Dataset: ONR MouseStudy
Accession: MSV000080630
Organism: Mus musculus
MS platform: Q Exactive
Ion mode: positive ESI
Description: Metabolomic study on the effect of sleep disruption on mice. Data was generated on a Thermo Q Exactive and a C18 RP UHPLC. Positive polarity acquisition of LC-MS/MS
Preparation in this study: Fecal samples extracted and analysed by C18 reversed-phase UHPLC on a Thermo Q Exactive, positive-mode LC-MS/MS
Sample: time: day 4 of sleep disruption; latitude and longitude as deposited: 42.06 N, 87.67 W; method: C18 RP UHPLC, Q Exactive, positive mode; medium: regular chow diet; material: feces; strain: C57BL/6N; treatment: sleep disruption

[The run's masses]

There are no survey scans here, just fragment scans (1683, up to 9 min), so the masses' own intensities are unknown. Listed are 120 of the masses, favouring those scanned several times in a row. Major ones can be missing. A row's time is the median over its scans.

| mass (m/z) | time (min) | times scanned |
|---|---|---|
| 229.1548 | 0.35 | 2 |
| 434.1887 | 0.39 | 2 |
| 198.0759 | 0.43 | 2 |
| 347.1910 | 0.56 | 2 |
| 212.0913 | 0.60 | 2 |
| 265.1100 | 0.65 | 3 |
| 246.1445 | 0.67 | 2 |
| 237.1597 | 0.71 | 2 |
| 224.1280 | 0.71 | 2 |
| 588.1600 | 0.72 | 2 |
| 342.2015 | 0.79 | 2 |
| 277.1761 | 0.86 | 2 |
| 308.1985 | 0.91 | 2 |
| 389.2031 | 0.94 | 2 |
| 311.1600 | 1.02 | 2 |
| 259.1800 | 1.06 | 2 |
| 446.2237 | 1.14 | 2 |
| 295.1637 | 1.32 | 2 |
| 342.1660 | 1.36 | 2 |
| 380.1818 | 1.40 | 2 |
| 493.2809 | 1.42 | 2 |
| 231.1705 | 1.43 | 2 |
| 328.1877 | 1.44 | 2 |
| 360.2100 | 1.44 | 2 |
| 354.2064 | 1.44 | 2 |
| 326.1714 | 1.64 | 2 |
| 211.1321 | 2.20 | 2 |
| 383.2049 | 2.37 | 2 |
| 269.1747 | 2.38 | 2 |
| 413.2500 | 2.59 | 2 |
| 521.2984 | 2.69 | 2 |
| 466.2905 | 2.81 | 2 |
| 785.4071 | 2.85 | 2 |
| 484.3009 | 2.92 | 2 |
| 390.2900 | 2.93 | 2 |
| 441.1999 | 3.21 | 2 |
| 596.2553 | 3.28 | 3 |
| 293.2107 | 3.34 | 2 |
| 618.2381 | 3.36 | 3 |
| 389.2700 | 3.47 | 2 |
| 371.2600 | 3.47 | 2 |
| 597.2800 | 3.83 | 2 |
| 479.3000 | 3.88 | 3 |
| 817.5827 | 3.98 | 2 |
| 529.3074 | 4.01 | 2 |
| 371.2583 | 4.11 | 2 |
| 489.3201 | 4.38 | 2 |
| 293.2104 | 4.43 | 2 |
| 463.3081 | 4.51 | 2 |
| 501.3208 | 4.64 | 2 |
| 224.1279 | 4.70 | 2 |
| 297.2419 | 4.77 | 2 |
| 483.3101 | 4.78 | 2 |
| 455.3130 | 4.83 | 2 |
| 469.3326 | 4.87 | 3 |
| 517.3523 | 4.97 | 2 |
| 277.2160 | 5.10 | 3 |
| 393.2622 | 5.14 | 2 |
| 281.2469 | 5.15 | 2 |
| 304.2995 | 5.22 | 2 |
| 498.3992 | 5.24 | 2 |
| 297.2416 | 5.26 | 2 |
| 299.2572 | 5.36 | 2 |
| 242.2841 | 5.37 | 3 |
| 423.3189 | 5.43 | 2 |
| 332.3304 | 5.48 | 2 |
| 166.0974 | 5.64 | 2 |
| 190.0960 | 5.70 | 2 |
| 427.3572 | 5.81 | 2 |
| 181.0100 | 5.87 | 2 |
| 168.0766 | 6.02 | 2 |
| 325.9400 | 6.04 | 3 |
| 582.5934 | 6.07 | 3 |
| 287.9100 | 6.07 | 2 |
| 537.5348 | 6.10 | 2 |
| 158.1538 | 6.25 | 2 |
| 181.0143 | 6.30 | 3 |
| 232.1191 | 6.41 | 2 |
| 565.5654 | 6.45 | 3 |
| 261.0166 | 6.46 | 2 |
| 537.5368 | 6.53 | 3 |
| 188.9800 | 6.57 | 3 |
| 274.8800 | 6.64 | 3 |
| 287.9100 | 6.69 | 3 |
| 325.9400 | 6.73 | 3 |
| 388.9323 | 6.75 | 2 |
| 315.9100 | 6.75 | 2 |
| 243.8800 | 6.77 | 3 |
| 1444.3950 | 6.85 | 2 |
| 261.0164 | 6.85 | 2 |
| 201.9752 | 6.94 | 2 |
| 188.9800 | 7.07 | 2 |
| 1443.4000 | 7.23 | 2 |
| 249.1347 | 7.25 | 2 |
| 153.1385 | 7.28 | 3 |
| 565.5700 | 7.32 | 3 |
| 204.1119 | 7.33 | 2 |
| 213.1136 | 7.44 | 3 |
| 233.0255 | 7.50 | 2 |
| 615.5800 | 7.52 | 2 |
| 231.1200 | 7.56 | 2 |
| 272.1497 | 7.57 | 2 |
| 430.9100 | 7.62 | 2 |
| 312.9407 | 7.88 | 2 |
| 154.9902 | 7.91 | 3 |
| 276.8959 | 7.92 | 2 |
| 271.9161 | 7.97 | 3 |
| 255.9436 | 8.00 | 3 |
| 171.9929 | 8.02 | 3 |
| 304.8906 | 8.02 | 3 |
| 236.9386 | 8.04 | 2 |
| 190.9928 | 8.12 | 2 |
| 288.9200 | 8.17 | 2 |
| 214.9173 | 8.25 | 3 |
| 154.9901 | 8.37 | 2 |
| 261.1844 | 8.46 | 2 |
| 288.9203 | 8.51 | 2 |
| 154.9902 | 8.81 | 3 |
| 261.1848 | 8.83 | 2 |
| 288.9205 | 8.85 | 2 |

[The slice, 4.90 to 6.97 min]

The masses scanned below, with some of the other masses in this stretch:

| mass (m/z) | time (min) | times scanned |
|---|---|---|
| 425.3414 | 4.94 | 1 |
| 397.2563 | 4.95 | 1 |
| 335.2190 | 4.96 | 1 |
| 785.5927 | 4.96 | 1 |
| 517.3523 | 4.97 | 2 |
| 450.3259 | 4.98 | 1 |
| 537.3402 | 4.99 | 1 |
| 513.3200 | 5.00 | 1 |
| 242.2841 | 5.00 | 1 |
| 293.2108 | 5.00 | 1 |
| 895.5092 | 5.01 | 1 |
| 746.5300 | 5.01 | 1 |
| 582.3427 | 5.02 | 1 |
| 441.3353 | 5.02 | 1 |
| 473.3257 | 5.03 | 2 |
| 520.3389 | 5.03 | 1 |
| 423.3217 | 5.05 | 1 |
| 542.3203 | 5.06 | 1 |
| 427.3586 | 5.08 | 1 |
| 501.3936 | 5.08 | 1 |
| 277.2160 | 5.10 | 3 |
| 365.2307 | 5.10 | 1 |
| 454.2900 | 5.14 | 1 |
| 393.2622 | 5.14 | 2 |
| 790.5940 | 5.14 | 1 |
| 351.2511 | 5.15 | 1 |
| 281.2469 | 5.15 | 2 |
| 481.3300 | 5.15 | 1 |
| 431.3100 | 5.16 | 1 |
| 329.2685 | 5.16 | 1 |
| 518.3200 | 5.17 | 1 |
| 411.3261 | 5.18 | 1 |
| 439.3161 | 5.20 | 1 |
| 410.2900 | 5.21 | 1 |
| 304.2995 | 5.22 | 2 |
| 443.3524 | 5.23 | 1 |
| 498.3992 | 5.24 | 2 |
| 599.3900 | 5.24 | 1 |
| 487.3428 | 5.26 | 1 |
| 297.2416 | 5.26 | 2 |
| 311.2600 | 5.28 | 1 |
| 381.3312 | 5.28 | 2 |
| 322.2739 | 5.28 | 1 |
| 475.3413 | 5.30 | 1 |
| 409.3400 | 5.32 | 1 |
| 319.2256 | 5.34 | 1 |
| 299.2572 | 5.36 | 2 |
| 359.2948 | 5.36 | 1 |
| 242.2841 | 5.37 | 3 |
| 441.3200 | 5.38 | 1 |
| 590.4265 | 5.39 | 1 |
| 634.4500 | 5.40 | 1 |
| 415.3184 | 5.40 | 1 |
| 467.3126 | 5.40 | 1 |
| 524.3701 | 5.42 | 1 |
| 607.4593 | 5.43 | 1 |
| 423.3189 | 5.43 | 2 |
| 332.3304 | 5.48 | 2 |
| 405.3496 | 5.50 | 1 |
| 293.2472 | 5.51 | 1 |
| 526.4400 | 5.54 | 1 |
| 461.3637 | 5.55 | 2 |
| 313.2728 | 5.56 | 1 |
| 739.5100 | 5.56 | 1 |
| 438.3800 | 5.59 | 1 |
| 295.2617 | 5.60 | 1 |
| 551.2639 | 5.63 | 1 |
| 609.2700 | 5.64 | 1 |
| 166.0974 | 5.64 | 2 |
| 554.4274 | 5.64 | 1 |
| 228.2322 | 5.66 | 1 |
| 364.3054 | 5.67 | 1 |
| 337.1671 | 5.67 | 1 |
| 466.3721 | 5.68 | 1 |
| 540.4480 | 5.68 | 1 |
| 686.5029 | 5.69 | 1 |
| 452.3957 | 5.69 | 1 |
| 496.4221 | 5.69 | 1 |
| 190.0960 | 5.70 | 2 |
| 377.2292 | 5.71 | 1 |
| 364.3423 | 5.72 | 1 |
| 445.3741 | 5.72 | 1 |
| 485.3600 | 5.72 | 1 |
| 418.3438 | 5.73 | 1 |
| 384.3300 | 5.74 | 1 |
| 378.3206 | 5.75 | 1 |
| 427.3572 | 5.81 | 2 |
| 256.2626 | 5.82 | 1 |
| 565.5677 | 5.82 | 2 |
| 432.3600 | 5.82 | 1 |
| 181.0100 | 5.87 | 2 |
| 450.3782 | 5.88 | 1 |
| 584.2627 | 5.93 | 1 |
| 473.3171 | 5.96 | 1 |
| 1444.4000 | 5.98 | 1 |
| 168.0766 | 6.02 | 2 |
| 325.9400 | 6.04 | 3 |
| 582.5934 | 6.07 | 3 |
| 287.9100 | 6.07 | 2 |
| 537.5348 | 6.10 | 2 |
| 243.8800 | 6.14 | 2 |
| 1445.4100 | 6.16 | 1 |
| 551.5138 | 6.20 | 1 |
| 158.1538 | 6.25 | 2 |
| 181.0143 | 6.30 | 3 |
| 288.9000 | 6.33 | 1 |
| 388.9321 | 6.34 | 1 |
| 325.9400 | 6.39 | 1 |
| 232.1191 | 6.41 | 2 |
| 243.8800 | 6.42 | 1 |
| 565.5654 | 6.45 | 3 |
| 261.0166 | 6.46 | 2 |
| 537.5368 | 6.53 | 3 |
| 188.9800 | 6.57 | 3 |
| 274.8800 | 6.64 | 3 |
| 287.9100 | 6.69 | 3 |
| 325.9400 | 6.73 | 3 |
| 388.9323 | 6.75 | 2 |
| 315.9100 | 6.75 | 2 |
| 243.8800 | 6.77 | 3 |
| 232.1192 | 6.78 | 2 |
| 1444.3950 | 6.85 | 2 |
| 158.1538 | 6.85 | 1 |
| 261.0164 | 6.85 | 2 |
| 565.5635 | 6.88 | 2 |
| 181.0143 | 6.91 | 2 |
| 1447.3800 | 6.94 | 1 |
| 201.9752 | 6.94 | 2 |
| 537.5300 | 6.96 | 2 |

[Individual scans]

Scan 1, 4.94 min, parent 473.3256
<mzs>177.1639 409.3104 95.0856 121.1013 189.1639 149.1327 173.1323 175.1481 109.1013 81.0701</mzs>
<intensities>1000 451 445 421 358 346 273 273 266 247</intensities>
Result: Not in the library, but it fragments like Platanic acid (CC(=O)C1CCC2(C(=O)O)CCC3(C)C(CCC4C5(C)CCC(O)C(C)(C)C5CCC43C)C12) offset by +13.9793 = +O -H2. (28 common, 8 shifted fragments) Ion C29H45O5+, neutral C29H44O5. Most simply CH2 oxidized to a carbonyl, position undetermined. Treat the relationship as a lead only.
Annotated peaks: 81.0701 C6H9+; 95.0856 C7H11+; 109.1013 C8H13+; 121.1013 C9H13+; 149.1327 C11H17+; 173.1323 C13H17+; 175.1481 C13H19+; 177.1639 C13H21+; 189.1639 C14H21+; 409.3104 C28H41O2+ (CH2O2 + H2O lost)

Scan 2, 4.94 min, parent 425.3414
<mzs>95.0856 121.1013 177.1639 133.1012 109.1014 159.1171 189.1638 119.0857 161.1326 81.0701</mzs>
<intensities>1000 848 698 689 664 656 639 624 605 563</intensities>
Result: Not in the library, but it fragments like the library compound (CC(=CCCC(C)C1CCC2(C)C3=CCC4C(C)(C)C(=O)CCC4(C)C3CCC12C)C(=O)O) offset by -30.0106 = -CH2O. 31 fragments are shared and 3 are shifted. Formula C29H44O2, [M+H]+. Treat the relationship as a lead only.
Annotated peaks: 81.0701 C6H9+; 95.0856 C7H11+; 109.1014 C8H13+; 119.0857 C9H11+; 121.1013 C9H13+; 133.1012 C10H13+; 159.1171 C12H15+; 161.1326 C12H17+; 177.1639 C13H21+; 189.1638 C14H21+

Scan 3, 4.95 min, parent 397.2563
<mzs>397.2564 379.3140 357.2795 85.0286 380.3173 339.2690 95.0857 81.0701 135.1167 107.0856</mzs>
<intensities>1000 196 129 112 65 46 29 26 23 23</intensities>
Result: Low-mass fragments fit 135.1167 C10H15+, 107.0856 C8H11+, 95.0857 C7H11+, 85.0286 C4H5O2+, 81.0701 C6H9+.

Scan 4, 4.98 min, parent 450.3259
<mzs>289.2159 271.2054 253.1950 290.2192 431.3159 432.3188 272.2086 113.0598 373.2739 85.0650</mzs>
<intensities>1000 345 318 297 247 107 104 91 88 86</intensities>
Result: Not annotated.

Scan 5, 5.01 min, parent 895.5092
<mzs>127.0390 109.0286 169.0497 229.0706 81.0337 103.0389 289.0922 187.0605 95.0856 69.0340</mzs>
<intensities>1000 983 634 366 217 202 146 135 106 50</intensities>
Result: The ion is C47H75O16+.
Annotated peaks: 69.0340 C4H5O+; 81.0337 C5H5O+; 95.0856 C7H11+; 103.0389 C4H7O3+; 109.0286 C6H5O2+; 127.0390 C6H7O3+; 169.0497 C8H9O4+; 187.0605 C8H11O5+; 229.0706 C10H13O6+; 289.0922 C12H17O8+

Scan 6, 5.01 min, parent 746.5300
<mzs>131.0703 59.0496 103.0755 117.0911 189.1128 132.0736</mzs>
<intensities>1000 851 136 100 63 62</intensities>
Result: Likely formula C36H72O14 ([M+NH4]+, ion C36H76NO14+). Likely class: Organooxygen compounds.
Annotated peaks: 59.0496 C3H7O+; 103.0755 C5H11O2+; 117.0911 C6H13O2+; 131.0703 C6H11O3+; 189.1128 C9H17O4+
Chance of each structure for C36H72O14 [M+NH4]+: CC(O)COC(C)COC(C)COC(C)COC(C)COC(C)COC(C)COC(C)COC(C)COC(C)COC(C)COCCC(=O)O, p=0.16; none of these, p=0.84

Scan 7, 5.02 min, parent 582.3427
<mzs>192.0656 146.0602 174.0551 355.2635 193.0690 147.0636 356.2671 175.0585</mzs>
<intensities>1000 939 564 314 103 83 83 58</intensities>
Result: Likely formula C34H47NO7 ([M+H]+, ion C34H48NO7+). Likely class: Steroids and steroid derivatives.
Annotated peaks: 146.0602 C9H8NO+; 174.0551 C10H8NO2+; 192.0656 C10H10NO3+; 355.2635 C24H35O2+
Chance of each structure for C34H47NO7 [M+H]+: CC(CCC(=O)O)C1CCC2C3C(O)CC4CC(OC(=O)CC5C(=O)Nc6ccccc65)CCC4(C)C3CC(O)C12C (in silico), p=0.17; none of these, p=0.83

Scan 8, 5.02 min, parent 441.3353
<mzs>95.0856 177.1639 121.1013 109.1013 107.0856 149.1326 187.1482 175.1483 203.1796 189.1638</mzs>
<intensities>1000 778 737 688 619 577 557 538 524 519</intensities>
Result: The ion is C29H45O3+.
Annotated peaks: 95.0856 C7H11+; 107.0856 C8H11+; 109.1013 C8H13+; 121.1013 C9H13+; 149.1326 C11H17+; 175.1483 C13H19+; 177.1639 C13H21+; 187.1482 C14H19+; 189.1638 C14H21+; 203.1796 C15H23+

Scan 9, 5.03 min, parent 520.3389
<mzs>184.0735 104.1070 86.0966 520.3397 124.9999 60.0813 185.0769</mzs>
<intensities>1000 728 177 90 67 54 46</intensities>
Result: [M+H]+ of LPC 18:2, C26H50NO7P (rule-based lipid annotation).
Annotated peaks: 60.0813 C3H10N+; 86.0966 C5H12N+; 104.1070 C5H14NO+; 124.9999 C2H6O4P+; 184.0735 C5H15NO4P+; 520.3397 C26H51NO7P+ precursor

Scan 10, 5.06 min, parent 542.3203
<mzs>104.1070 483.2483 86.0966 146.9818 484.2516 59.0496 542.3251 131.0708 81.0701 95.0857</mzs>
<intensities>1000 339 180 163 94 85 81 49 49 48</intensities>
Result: Appears at about the same time as scan 9, and the two masses fit one molecule, C26H50NO7P, as [M+H]+ there and [M+Na]+ here. That would make the ion C26H50NNaO7P+.
Annotated peaks: 59.0496 C3H7O+; 81.0701 C6H9+; 86.0966 C5H12N+; 95.0857 C7H11+; 104.1070 C5H14NO+; 131.0708 C6H11O3+; 146.9818 C2H5NaO4P+; 483.2483 C23H41NaO7P+ (C3H9N lost); 542.3251 C26H50NNaO7P+ precursor

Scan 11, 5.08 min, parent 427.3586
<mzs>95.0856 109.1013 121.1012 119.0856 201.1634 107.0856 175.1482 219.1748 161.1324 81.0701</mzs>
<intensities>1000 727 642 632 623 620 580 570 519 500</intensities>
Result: The ion is C29H47O2+. Likely class: Prenol lipids.
Annotated peaks: 81.0701 C6H9+; 95.0856 C7H11+; 107.0856 C8H11+; 109.1013 C8H13+; 119.0856 C9H11+; 121.1012 C9H13+; 161.1324 C12H17+; 175.1482 C13H19+; 201.1634 C15H21+; 219.1748 C15H23O+

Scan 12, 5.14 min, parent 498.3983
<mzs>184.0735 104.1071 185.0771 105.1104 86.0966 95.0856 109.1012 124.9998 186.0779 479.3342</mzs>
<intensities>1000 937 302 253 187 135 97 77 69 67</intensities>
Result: Low-mass fragments fit 109.1012 C8H13+, 104.1071 C5H14NO+, 95.0856 C7H11+, 86.0966 C5H12N+.

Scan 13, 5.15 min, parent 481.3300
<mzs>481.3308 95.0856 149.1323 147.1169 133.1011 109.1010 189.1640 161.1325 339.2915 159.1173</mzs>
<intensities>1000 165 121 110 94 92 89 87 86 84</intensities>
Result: Best ion formula, uncertain: C29H46NaO4+. This ion alone may not settle the call.
Annotated peaks: 95.0856 C7H11+; 109.1010 C8H13+; 133.1011 C10H13+; 147.1169 C11H15+; 149.1323 C11H17+; 159.1173 C12H15+; 161.1325 C12H17+; 189.1640 C14H21+; 339.2915 C21H39O3+; 481.3308 C29H46NaO4+ precursor

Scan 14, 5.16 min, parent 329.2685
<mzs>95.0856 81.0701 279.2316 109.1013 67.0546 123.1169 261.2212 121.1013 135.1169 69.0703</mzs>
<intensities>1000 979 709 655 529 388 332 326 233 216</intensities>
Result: Likely formula C19H36O4 ([M+H]+, ion C19H37O4+).
Annotated peaks: 67.0546 C5H7+; 69.0703 C5H9+; 81.0701 C6H9+; 95.0856 C7H11+; 109.1013 C8H13+; 121.1013 C9H13+; 123.1169 C9H15+; 135.1169 C10H15+; 261.2212 C18H29O+; 279.2316 C18H31O2+

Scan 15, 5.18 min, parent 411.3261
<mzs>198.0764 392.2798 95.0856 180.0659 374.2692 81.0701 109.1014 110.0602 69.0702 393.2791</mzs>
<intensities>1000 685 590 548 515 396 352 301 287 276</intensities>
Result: Low-mass fragments fit 109.1014 C8H13+, 95.0856 C7H11+, 81.0701 C6H9+, 69.0702 C5H9+.

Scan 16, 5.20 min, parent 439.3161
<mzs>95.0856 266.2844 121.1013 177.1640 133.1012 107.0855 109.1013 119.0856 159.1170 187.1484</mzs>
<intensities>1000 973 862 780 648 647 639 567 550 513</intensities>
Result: Formula only (level 4): ion C24H43N2O5+; adduct uncertain.
Annotated peaks: 95.0856 C7H11+; 107.0855 C8H11+; 109.1013 C8H13+; 119.0856 C9H11+; 121.1013 C9H13+; 133.1012 C10H13+; 159.1170 C12H15+; 177.1640 C13H21+; 187.1484 C14H19+; 266.2844 C18H36N+

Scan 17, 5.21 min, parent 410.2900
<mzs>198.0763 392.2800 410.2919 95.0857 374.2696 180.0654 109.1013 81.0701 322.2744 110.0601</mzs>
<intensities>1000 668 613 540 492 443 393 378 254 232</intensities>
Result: The ion is C23H40NO5+.
Annotated peaks: 81.0701 C6H9+; 95.0857 C7H11+; 109.1013 C8H13+; 110.0601 C6H8NO+; 180.0654 C9H10NO3+; 198.0763 C9H12NO4+; 322.2744 C20H36NO2+ (C3H4O3 lost); 374.2696 C23H36NO3+ (2 H2O lost); 392.2800 C23H38NO4+ (H2O lost); 410.2919 C23H40NO5+ precursor

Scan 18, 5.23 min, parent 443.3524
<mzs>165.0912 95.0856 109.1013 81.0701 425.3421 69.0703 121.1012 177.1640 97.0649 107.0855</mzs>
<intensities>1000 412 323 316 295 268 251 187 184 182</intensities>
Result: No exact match. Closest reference: 24(S)-hydroxycholesterol, CC(C)C(O)CCC(C)C1CCC2C3CC=C4CC(O)CCC4(C)C3CCC12C ([M+H-H2O]+ 385.3465), shifted by +58.0055 (+C2H2O2). 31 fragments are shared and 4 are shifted. That gives C29H47O3+. Treat the relationship as a lead only.
Annotated peaks: 69.0703 C5H9+; 81.0701 C6H9+; 95.0856 C7H11+; 107.0855 C8H11+; 109.1013 C8H13+; 121.1012 C9H13+; 165.0912 C10H13O2+; 177.1640 C13H21+; 425.3421 C29H45O2+ (H2O lost)

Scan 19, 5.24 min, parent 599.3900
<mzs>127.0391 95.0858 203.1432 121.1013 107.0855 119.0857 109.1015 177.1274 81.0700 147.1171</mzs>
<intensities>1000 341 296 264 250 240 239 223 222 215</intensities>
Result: Likely formula C36H54O7 ([M+H]+, ion C36H55O7+).
Annotated peaks: 81.0700 C6H9+; 95.0858 C7H11+; 107.0855 C8H11+; 109.1015 C8H13+; 119.0857 C9H11+; 121.1013 C9H13+; 127.0391 C6H7O3+; 147.1171 C11H15+; 177.1274 C12H17O+; 203.1432 C14H19O+

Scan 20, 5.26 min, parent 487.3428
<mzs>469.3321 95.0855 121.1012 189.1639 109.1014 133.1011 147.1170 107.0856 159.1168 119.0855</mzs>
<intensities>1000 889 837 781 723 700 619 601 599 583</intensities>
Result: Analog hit: a known compound | CC(=CCCC(CO)C1CCC2(C)C3=C(CCC12C)C1(C)CCC(=O)C(C)(C)C1CC3)C(=O)O | [M+H]+ | delta +15.9949 | +O. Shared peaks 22, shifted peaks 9. So [M+H]+ of C30H46O5. Treat the relationship as a lead only.
Annotated peaks: 95.0855 C7H11+; 107.0856 C8H11+; 109.1014 C8H13+; 119.0855 C9H11+; 121.1012 C9H13+; 133.1011 C10H13+; 147.1170 C11H15+; 159.1168 C12H15+; 189.1639 C14H21+; 469.3321 C30H45O4+ (H2O lost)

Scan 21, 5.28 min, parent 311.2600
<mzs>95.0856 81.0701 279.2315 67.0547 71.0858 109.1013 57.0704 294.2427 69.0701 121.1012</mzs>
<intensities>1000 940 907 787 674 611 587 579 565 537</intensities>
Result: The ion is C19H35O3+. Likely class: Fatty Acyls.
Annotated peaks: 57.0704 C4H9+; 67.0547 C5H7+; 69.0701 C5H9+; 71.0858 C5H11+; 81.0701 C6H9+; 95.0856 C7H11+; 109.1013 C8H13+; 121.1012 C9H13+; 279.2315 C18H31O2+ (CH4O lost)

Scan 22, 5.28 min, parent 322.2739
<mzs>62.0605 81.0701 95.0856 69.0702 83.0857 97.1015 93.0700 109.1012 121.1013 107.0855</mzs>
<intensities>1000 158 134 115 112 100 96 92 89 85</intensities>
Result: Tentatively the lipid NAE 18:3 (C20H35NO2, [M+H]+).
Annotated peaks: 62.0605 C2H8NO+; 69.0702 C5H9+; 81.0701 C6H9+; 83.0857 C6H11+; 93.0700 C7H9+; 95.0856 C7H11+; 97.1015 C7H13+; 107.0855 C8H11+; 109.1012 C8H13+; 121.1013 C9H13+

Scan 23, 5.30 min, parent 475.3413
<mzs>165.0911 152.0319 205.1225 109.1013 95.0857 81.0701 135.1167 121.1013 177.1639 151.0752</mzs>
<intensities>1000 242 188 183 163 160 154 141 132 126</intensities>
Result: The ion is C29H47O5+. Likely class: Prenol lipids.
Annotated peaks: 81.0701 C6H9+; 95.0857 C7H11+; 109.1013 C8H13+; 121.1013 C9H13+; 135.1167 C10H15+; 151.0752 C9H11O2+; 165.0911 C10H13O2+; 177.1639 C13H21+; 205.1225 C13H17O2+

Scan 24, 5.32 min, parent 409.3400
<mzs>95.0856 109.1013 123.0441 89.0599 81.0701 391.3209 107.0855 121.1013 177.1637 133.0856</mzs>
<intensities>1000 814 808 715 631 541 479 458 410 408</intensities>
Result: Low-mass fragments fit 121.1013 C9H13+, 109.1013 C8H13+, 107.0855 C8H11+, 95.0856 C7H11+, 89.0599 C4H9O2+, 81.0701 C6H9+.

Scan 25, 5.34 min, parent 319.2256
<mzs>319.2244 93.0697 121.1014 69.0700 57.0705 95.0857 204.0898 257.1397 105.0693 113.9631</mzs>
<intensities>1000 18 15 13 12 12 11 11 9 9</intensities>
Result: The ion is C18H32NaO3+. This ion alone may not settle the call.
Annotated peaks: 57.0705 C4H9+; 69.0700 C5H9+; 93.0697 C7H9+; 95.0857 C7H11+; 105.0693 C8H9+; 121.1014 C9H13+; 319.2244 C18H32NaO3+ precursor

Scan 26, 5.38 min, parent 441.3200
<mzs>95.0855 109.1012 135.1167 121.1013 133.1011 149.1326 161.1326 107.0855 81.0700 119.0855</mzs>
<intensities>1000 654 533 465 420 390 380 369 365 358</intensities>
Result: Tentative formulas, best first: C25H45O6+ 0.56. Top candidate: [M+H]+ of C25H44O6. If C25H45O6+: assigned ions: 161.1326 C12H17+, 149.1326 C11H17+, 135.1167 C10H15+, 133.1011 C10H13+, 121.1013 C9H13+, 119.0855 C9H11+, 109.1012 C8H13+, 107.0855 C8H11+, 95.0855 C7H11+, 81.0700 C6H9+.

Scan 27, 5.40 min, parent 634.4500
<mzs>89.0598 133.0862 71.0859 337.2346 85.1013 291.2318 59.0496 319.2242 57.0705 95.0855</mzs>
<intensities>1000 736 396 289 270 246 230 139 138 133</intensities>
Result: The ion is C33H64NO10+.
Annotated peaks: 57.0705 C4H9+; 59.0496 C3H7O+; 71.0859 C5H11+; 85.1013 C6H13+; 89.0598 C4H9O2+; 95.0855 C7H11+; 133.0862 C6H13O3+; 291.2318 C19H31O2+

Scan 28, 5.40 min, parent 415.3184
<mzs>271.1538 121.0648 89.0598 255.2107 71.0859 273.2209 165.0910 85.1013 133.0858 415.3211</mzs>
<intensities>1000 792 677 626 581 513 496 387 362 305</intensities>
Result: Tentative formulas, best first: C22H43N2O5+ 0.63. Top candidate: [M+H]+ of C22H42N2O5. If C22H43N2O5+: peaks explained: 273.2209 C19H29O+, 271.1538 C14H23O5+, 255.2107 C19H27+, 165.0910 C10H13O2+, 121.0648 C8H9O+, 85.1013 C6H13+, 71.0859 C5H11+.

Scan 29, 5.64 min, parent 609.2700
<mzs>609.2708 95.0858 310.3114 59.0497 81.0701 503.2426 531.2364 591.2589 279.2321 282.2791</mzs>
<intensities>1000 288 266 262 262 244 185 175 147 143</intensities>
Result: Likely formula C35H36N4O6 ([M+H]+, ion C35H37N4O6+). A better scan would help confirm this.
Annotated peaks: 59.0497 C3H7O+; 81.0701 C6H9+; 95.0858 C7H11+; 591.2589 C35H35N4O5+ (H2O lost); 609.2708 C35H37N4O6+ precursor

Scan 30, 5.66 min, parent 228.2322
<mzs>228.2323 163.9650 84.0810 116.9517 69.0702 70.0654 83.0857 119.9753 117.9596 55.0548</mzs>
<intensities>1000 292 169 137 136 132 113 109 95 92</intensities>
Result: Best ion formula, uncertain: C14H30NO+. A better scan would help confirm this.

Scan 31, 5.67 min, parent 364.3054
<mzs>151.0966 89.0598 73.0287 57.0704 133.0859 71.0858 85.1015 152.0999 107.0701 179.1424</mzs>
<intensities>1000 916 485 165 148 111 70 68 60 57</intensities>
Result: [M+NH4]+ of C19H38O5; probably 2-[2-(2-dodecoxyethoxy)ethoxy]ethyl formate, CCCCCCCCCCCCOCCOCCOCCOC=O or a near isomer. Likely class: Carboxylic acids and derivatives.
Annotated peaks: 57.0704 C4H9+; 71.0858 C5H11+; 73.0287 C3H5O2+; 85.1015 C6H13+; 107.0701 C4H11O3+; 151.0966 C6H15O4+; 179.1424 C12H19O+

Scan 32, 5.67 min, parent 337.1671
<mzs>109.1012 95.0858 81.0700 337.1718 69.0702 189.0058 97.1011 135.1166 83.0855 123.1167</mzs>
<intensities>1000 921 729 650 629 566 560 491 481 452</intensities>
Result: Low-mass fragments fit 135.1166 C10H15+, 123.1167 C9H15+, 109.1012 C8H13+, 97.1011 C7H13+, 95.0858 C7H11+, 83.0855 C6H11+, 81.0700 C6H9+, 69.0702 C5H9+.

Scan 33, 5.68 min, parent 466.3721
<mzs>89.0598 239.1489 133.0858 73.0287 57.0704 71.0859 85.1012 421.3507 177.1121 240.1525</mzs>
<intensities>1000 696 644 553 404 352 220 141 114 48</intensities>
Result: Likely formula C24H48O7 ([M+NH4]+, ion C24H52NO7+). Likely class: Carboxylic acids and derivatives. A better scan would help confirm this.
Annotated peaks: 57.0704 C4H9+; 71.0859 C5H11+; 73.0287 C3H5O2+; 85.1012 C6H13+; 239.1489 C10H23O6+; 421.3507 C23H49O6+ (CH3NO lost)
Chance of each structure for C24H48O7 [M+NH4]+: CCCCCCCCCCCCCC(=O)OCCOCCOCCOCCOCCO, p=0.05; CCCCCCCCCCCCCOCCOCCOCCOCCOCCOC=O (in silico), p=0.05; CCCCCCCCCCCCOCCOCCOCCOCCOCCOC(C)=O, p=0.03; none of these, p=0.87

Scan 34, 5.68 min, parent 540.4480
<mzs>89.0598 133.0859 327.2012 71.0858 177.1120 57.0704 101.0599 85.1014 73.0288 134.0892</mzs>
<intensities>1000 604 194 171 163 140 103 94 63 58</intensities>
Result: [M+NH4]+ of C28H58O8; a weak lead is CCCCCCCCCCCCCCOCCOCCOCCOCCOCCOCCOCCO or something close to it. Likely class: Organooxygen compounds.
Annotated peaks: 57.0704 C4H9+; 71.0858 C5H11+; 73.0288 C3H5O2+; 85.1014 C6H13+; 101.0599 C5H9O2+; 327.2012 C14H31O8+

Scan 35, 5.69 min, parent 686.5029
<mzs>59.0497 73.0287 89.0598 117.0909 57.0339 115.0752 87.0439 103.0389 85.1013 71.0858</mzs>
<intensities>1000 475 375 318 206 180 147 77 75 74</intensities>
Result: Likely formula C34H68O12 ([M+NH4]+, ion C34H72NO12+). Likely class: Carboxylic acids and derivatives. A better scan would help confirm this.
Annotated peaks: 57.0339 C3H5O+; 59.0497 C3H7O+; 71.0858 C5H11+; 73.0287 C3H5O2+; 85.1013 C6H13+; 87.0439 C4H7O2+; 89.0598 C4H9O2+; 103.0389 C4H7O3+; 115.0752 C6H11O2+; 117.0909 C6H13O2+
Chance of each structure for C34H68O12 [M+NH4]+: CCCCCCCCCCCCCOCCOCCOCCOCCOCCOCCOCCOCCOCCOCCC(=O)O, p=0.14; CCCCCCCCCCCCCOCCOCCOCCOCCOCCOCCOCCOCCOCCOCCOC=O (in silico), p=0.10; none of these, p=0.76

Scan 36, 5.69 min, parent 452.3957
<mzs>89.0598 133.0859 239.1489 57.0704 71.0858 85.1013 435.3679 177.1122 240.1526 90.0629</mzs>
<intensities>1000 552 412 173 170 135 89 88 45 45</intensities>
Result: [M+NH4]+ of C24H50O6; a weak lead is CCCCCCCCCCCCCCOCCOCCOCCOCCOCCO or something close to it. Likely class: Organooxygen compounds.
Annotated peaks: 57.0704 C4H9+; 71.0858 C5H11+; 85.1013 C6H13+; 239.1489 C10H23O6+; 435.3679 C24H51O6+ (NH3 lost)

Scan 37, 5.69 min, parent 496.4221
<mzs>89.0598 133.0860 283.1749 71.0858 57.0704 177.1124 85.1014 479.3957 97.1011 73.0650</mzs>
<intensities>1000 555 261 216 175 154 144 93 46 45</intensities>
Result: [M+NH4]+ of C26H54O7; a weak lead is 3,6,9,12,15,18-Hexaoxadotriacontan-1-ol, CCCCCCCCCCCCCCOCCOCCOCCOCCOCCOCCO or something close to it. Likely class: Organooxygen compounds.
Annotated peaks: 57.0704 C4H9+; 71.0858 C5H11+; 73.0650 C4H9O+; 85.1014 C6H13+; 97.1011 C7H13+; 283.1749 C12H27O7+; 479.3957 C26H55O7+ (NH3 lost)

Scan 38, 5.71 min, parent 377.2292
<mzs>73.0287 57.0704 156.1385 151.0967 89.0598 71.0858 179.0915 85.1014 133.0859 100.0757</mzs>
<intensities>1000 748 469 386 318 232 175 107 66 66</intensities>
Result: Low-mass fragments fit 89.0598 C4H9O2+, 85.1014 C6H13+, 73.0287 C3H5O2+, 71.0858 C5H11+, 57.0704 C4H9+. Tentative formulas, best first: C17H33N2O7+ 0.27.

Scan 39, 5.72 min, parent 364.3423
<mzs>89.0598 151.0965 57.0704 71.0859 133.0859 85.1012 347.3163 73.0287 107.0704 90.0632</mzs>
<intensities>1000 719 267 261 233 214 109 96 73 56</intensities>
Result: [M+NH4]+ of C20H42O4; a weak lead is 2-[2-(2-tetradecoxyethoxy)ethoxy]ethanol, CCCCCCCCCCCCCCOCCOCCOCCO or something close to it. Likely class: Organooxygen compounds.
Annotated peaks: 57.0704 C4H9+; 71.0859 C5H11+; 73.0287 C3H5O2+; 85.1012 C6H13+; 107.0704 C4H11O3+; 151.0965 C6H15O4+; 347.3163 C20H43O4+ (NH3 lost)

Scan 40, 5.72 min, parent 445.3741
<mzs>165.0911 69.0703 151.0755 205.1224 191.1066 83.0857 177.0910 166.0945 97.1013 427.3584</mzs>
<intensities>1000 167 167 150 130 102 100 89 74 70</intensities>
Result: Low-mass fragments fit 97.1013 C7H13+, 83.0857 C6H11+, 69.0703 C5H9+. Tentative formulas, best first: C23H49N4O4+ 0.09.

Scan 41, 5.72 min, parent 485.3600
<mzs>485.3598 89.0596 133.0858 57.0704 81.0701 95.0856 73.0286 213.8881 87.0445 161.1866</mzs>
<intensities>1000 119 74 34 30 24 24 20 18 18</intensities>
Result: Best ion formula, uncertain: C29H50NaO4+. This ion alone may not settle the call.
Annotated peaks: 57.0704 C4H9+; 73.0286 C3H5O2+; 81.0701 C6H9+; 87.0445 C4H7O2+; 95.0856 C7H11+; 485.3598 C29H50NaO4+ precursor

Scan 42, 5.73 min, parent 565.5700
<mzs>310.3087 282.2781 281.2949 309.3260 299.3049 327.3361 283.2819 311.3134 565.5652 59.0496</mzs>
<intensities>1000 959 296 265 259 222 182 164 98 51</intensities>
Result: [M+H]+ of C36H72N2O2; probably N-[2-(hexadecanoylamino)ethyl]octadecanamide, CCCCCCCCCCCCCCCCCC(=O)NCCNC(=O)CCCCCCCCCCCCCCC or a near isomer. Likely class: Fatty Acyls.
Annotated peaks: 59.0496 C3H7O+; 281.2949 C18H37N2+; 282.2781 C18H36NO+; 299.3049 C18H39N2O+; 309.3260 C20H41N2+; 310.3087 C20H40NO+; 327.3361 C20H43N2O+; 565.5652 C36H73N2O2+ precursor

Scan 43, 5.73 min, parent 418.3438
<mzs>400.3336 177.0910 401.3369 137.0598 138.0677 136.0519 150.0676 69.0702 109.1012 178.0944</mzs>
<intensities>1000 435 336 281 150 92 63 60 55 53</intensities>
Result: Losses from the precursor: H2O to 400.3336. Low-mass fragments fit 109.1012 C8H13+, 69.0702 C5H9+.

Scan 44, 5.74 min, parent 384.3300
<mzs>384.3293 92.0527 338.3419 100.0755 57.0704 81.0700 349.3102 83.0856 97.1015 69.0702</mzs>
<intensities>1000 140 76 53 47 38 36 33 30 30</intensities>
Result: Tentative formulas, best first: C23H46NOS+ 0.72. Top candidate: [M+H]+ of C23H45NOS. If C23H46NOS+: fragment formulas: 338.3419 C22H44NO+, 100.0755 C5H10NO+, 97.1015 C7H13+, 92.0527 C3H10NS+, 83.0856 C6H11+, 81.0700 C6H9+, 69.0702 C5H9+, 57.0704 C4H9+.

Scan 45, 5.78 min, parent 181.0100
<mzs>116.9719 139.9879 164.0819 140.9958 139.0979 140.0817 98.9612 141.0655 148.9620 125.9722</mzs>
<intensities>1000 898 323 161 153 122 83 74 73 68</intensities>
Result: Not annotated.

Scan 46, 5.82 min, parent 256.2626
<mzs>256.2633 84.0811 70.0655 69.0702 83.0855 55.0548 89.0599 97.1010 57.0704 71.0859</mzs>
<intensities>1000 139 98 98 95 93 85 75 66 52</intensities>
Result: Best ion formula, uncertain: C16H34NO+.
Annotated peaks: 55.0548 C4H7+; 57.0704 C4H9+; 69.0702 C5H9+; 70.0655 C4H8N+; 71.0859 C5H11+; 83.0855 C6H11+; 84.0811 C5H10N+; 97.1010 C7H13+; 256.2633 C16H34NO+ precursor

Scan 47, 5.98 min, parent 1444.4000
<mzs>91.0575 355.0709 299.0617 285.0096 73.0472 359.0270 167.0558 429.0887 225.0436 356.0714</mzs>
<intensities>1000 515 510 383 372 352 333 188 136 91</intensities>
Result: Likely siloxane background ion.

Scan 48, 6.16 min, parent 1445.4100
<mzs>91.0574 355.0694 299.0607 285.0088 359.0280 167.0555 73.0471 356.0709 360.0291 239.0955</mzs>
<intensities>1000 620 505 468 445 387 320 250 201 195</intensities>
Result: Likely siloxane background ion.

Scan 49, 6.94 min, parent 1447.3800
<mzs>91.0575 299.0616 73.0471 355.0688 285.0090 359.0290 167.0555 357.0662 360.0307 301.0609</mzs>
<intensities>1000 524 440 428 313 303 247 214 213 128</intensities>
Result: Not annotated.

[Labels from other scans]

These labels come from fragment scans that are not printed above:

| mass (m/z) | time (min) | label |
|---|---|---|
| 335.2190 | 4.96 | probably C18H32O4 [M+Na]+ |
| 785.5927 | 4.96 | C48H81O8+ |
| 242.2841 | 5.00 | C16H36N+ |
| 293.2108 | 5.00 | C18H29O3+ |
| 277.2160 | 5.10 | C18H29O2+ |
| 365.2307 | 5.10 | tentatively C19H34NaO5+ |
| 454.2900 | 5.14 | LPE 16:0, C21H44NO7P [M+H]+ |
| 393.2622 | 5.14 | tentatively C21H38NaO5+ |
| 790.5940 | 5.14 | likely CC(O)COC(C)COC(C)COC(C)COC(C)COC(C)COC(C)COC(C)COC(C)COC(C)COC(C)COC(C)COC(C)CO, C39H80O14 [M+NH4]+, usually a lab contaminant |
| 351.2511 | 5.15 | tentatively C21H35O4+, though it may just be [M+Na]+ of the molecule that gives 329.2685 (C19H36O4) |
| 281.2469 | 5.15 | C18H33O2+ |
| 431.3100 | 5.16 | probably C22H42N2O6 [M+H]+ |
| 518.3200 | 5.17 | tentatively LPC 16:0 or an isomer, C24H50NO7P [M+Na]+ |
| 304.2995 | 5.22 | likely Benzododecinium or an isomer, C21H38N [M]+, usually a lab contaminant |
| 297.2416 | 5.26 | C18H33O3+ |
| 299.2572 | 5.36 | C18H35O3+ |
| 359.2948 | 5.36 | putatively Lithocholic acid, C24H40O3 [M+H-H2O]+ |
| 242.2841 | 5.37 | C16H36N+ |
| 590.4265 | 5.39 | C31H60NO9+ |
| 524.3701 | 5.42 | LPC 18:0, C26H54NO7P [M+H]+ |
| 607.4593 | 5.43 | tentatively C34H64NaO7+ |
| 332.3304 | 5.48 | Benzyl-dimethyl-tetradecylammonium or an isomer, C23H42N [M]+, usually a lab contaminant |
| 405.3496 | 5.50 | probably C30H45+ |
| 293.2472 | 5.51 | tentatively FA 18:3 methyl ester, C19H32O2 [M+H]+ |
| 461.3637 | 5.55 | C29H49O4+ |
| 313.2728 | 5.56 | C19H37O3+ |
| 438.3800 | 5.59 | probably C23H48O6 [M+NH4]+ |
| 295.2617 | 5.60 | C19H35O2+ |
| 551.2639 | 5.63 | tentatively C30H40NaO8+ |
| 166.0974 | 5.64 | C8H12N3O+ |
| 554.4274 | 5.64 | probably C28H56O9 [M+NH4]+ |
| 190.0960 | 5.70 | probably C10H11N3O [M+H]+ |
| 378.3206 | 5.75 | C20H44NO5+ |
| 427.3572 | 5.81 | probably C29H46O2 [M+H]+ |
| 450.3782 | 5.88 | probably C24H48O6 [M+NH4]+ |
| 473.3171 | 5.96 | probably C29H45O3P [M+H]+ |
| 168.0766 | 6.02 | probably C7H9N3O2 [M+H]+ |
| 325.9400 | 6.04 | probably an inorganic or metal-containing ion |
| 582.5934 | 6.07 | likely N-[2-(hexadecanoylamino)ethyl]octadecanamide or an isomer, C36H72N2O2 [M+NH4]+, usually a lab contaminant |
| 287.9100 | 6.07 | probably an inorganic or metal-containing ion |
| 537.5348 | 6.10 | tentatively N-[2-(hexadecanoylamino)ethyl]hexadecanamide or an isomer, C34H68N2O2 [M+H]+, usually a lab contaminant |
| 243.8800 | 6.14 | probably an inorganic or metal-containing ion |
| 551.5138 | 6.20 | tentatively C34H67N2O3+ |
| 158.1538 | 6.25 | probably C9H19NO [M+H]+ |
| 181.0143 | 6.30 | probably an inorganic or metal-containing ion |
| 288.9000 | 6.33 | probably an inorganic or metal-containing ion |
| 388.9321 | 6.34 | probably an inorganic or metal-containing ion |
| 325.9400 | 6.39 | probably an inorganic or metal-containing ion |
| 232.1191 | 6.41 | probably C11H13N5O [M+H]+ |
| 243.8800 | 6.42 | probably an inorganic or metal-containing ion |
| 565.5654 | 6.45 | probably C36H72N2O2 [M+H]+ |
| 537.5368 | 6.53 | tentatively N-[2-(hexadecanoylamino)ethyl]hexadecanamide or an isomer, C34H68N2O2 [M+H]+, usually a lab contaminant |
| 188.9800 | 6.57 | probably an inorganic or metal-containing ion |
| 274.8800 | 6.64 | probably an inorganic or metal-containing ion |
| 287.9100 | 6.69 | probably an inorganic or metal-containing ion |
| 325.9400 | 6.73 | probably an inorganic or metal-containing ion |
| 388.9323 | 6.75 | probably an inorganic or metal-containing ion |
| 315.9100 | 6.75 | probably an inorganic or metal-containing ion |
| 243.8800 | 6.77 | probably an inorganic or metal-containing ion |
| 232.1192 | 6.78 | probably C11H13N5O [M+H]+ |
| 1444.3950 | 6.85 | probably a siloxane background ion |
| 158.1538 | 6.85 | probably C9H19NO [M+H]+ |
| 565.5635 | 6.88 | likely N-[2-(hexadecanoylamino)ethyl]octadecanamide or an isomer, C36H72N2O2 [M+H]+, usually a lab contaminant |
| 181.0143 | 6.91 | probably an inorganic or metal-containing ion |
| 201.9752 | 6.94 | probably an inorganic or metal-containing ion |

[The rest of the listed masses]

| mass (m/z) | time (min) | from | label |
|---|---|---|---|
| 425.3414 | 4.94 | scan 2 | probably C29H44O2 [M+H]+ |
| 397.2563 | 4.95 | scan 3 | unknown |
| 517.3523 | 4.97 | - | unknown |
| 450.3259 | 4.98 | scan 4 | unknown |
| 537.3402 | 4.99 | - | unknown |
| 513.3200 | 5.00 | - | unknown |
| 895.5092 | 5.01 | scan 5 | C47H75O16+ |
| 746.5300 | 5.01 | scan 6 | probably C36H72O14 [M+NH4]+ |
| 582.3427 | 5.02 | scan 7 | probably C34H47NO7 [M+H]+ |
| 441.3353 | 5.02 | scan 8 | C29H45O3+ |
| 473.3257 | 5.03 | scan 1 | C29H45O5+ |
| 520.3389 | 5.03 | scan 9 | LPC 18:2, C26H50NO7P [M+H]+ |
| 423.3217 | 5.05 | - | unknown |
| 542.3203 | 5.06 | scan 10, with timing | probably [M+Na]+ of the molecule that gives 520.3389 (LPC 18:2) |
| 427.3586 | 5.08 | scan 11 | C29H47O2+ |
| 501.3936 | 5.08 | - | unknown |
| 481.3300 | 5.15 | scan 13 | tentatively C29H46NaO4+ |
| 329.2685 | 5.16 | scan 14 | probably C19H36O4 [M+H]+ |
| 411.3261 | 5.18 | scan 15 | unknown |
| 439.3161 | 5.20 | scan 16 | C24H43N2O5+ |
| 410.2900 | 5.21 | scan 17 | C23H40NO5+ |
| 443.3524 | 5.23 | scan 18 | C29H47O3+ |
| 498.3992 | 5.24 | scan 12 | unknown |
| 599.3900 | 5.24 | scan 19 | probably C36H54O7 [M+H]+ |
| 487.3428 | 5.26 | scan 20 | probably C30H46O5 [M+H]+ |
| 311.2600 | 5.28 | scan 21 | C19H35O3+ |
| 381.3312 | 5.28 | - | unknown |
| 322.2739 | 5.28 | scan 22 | tentatively NAE 18:3, C20H35NO2 [M+H]+ |
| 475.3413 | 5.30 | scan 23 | C29H47O5+ |
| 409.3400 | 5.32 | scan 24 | unknown |
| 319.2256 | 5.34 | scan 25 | probably C18H32NaO3+ |
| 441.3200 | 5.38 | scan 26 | unknown |
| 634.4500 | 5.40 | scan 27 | C33H64NO10+ |
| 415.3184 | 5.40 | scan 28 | unknown |
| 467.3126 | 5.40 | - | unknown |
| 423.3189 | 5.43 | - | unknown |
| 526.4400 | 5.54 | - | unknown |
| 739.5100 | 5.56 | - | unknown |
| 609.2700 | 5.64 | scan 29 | probably C35H36N4O6 [M+H]+ |
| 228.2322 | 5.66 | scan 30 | tentatively C14H30NO+ |
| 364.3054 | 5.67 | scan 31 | likely 2-[2-(2-dodecoxyethoxy)ethoxy]ethyl formate or an isomer, C19H38O5 [M+NH4]+, usually a lab contaminant |
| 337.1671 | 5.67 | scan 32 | unknown |
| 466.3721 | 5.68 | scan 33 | probably C24H48O7 [M+NH4]+ |
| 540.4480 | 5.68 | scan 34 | tentatively CCCCCCCCCCCCCCOCCOCCOCCOCCOCCOCCOCCO or an isomer, C28H58O8 [M+NH4]+, usually a lab contaminant |
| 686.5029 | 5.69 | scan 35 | probably C34H68O12 [M+NH4]+ |
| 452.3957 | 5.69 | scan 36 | tentatively CCCCCCCCCCCCCCOCCOCCOCCOCCOCCO or an isomer, C24H50O6 [M+NH4]+, usually a lab contaminant |
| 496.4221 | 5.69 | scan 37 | tentatively 3,6,9,12,15,18-Hexaoxadotriacontan-1-ol or an isomer, C26H54O7 [M+NH4]+, usually a lab contaminant |
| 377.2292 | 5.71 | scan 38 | unknown |
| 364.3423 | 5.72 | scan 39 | tentatively 2-[2-(2-tetradecoxyethoxy)ethoxy]ethanol or an isomer, C20H42O4 [M+NH4]+, usually a lab contaminant |
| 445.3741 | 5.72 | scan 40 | unknown |
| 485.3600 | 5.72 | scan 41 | tentatively C29H50NaO4+ |
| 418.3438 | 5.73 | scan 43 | unknown |
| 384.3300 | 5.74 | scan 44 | unknown |
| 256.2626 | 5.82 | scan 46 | tentatively C16H34NO+ |
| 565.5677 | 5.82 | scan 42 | likely N-[2-(hexadecanoylamino)ethyl]octadecanamide or an isomer, C36H72N2O2 [M+H]+, usually a lab contaminant |
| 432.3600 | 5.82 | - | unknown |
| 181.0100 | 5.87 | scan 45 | unknown |
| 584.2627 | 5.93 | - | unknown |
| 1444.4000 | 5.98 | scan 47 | probably a siloxane background ion |
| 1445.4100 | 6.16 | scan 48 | probably a siloxane background ion |
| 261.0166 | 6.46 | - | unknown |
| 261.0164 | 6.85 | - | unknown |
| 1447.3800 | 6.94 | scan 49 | unknown |
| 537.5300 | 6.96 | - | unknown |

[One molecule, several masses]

- At 5.03 min, 2 masses probably come from one molecule, LPC 18:2 (C26H50NO7P): 520.3389 [M+H]+ and 542.3203 [M+Na]+.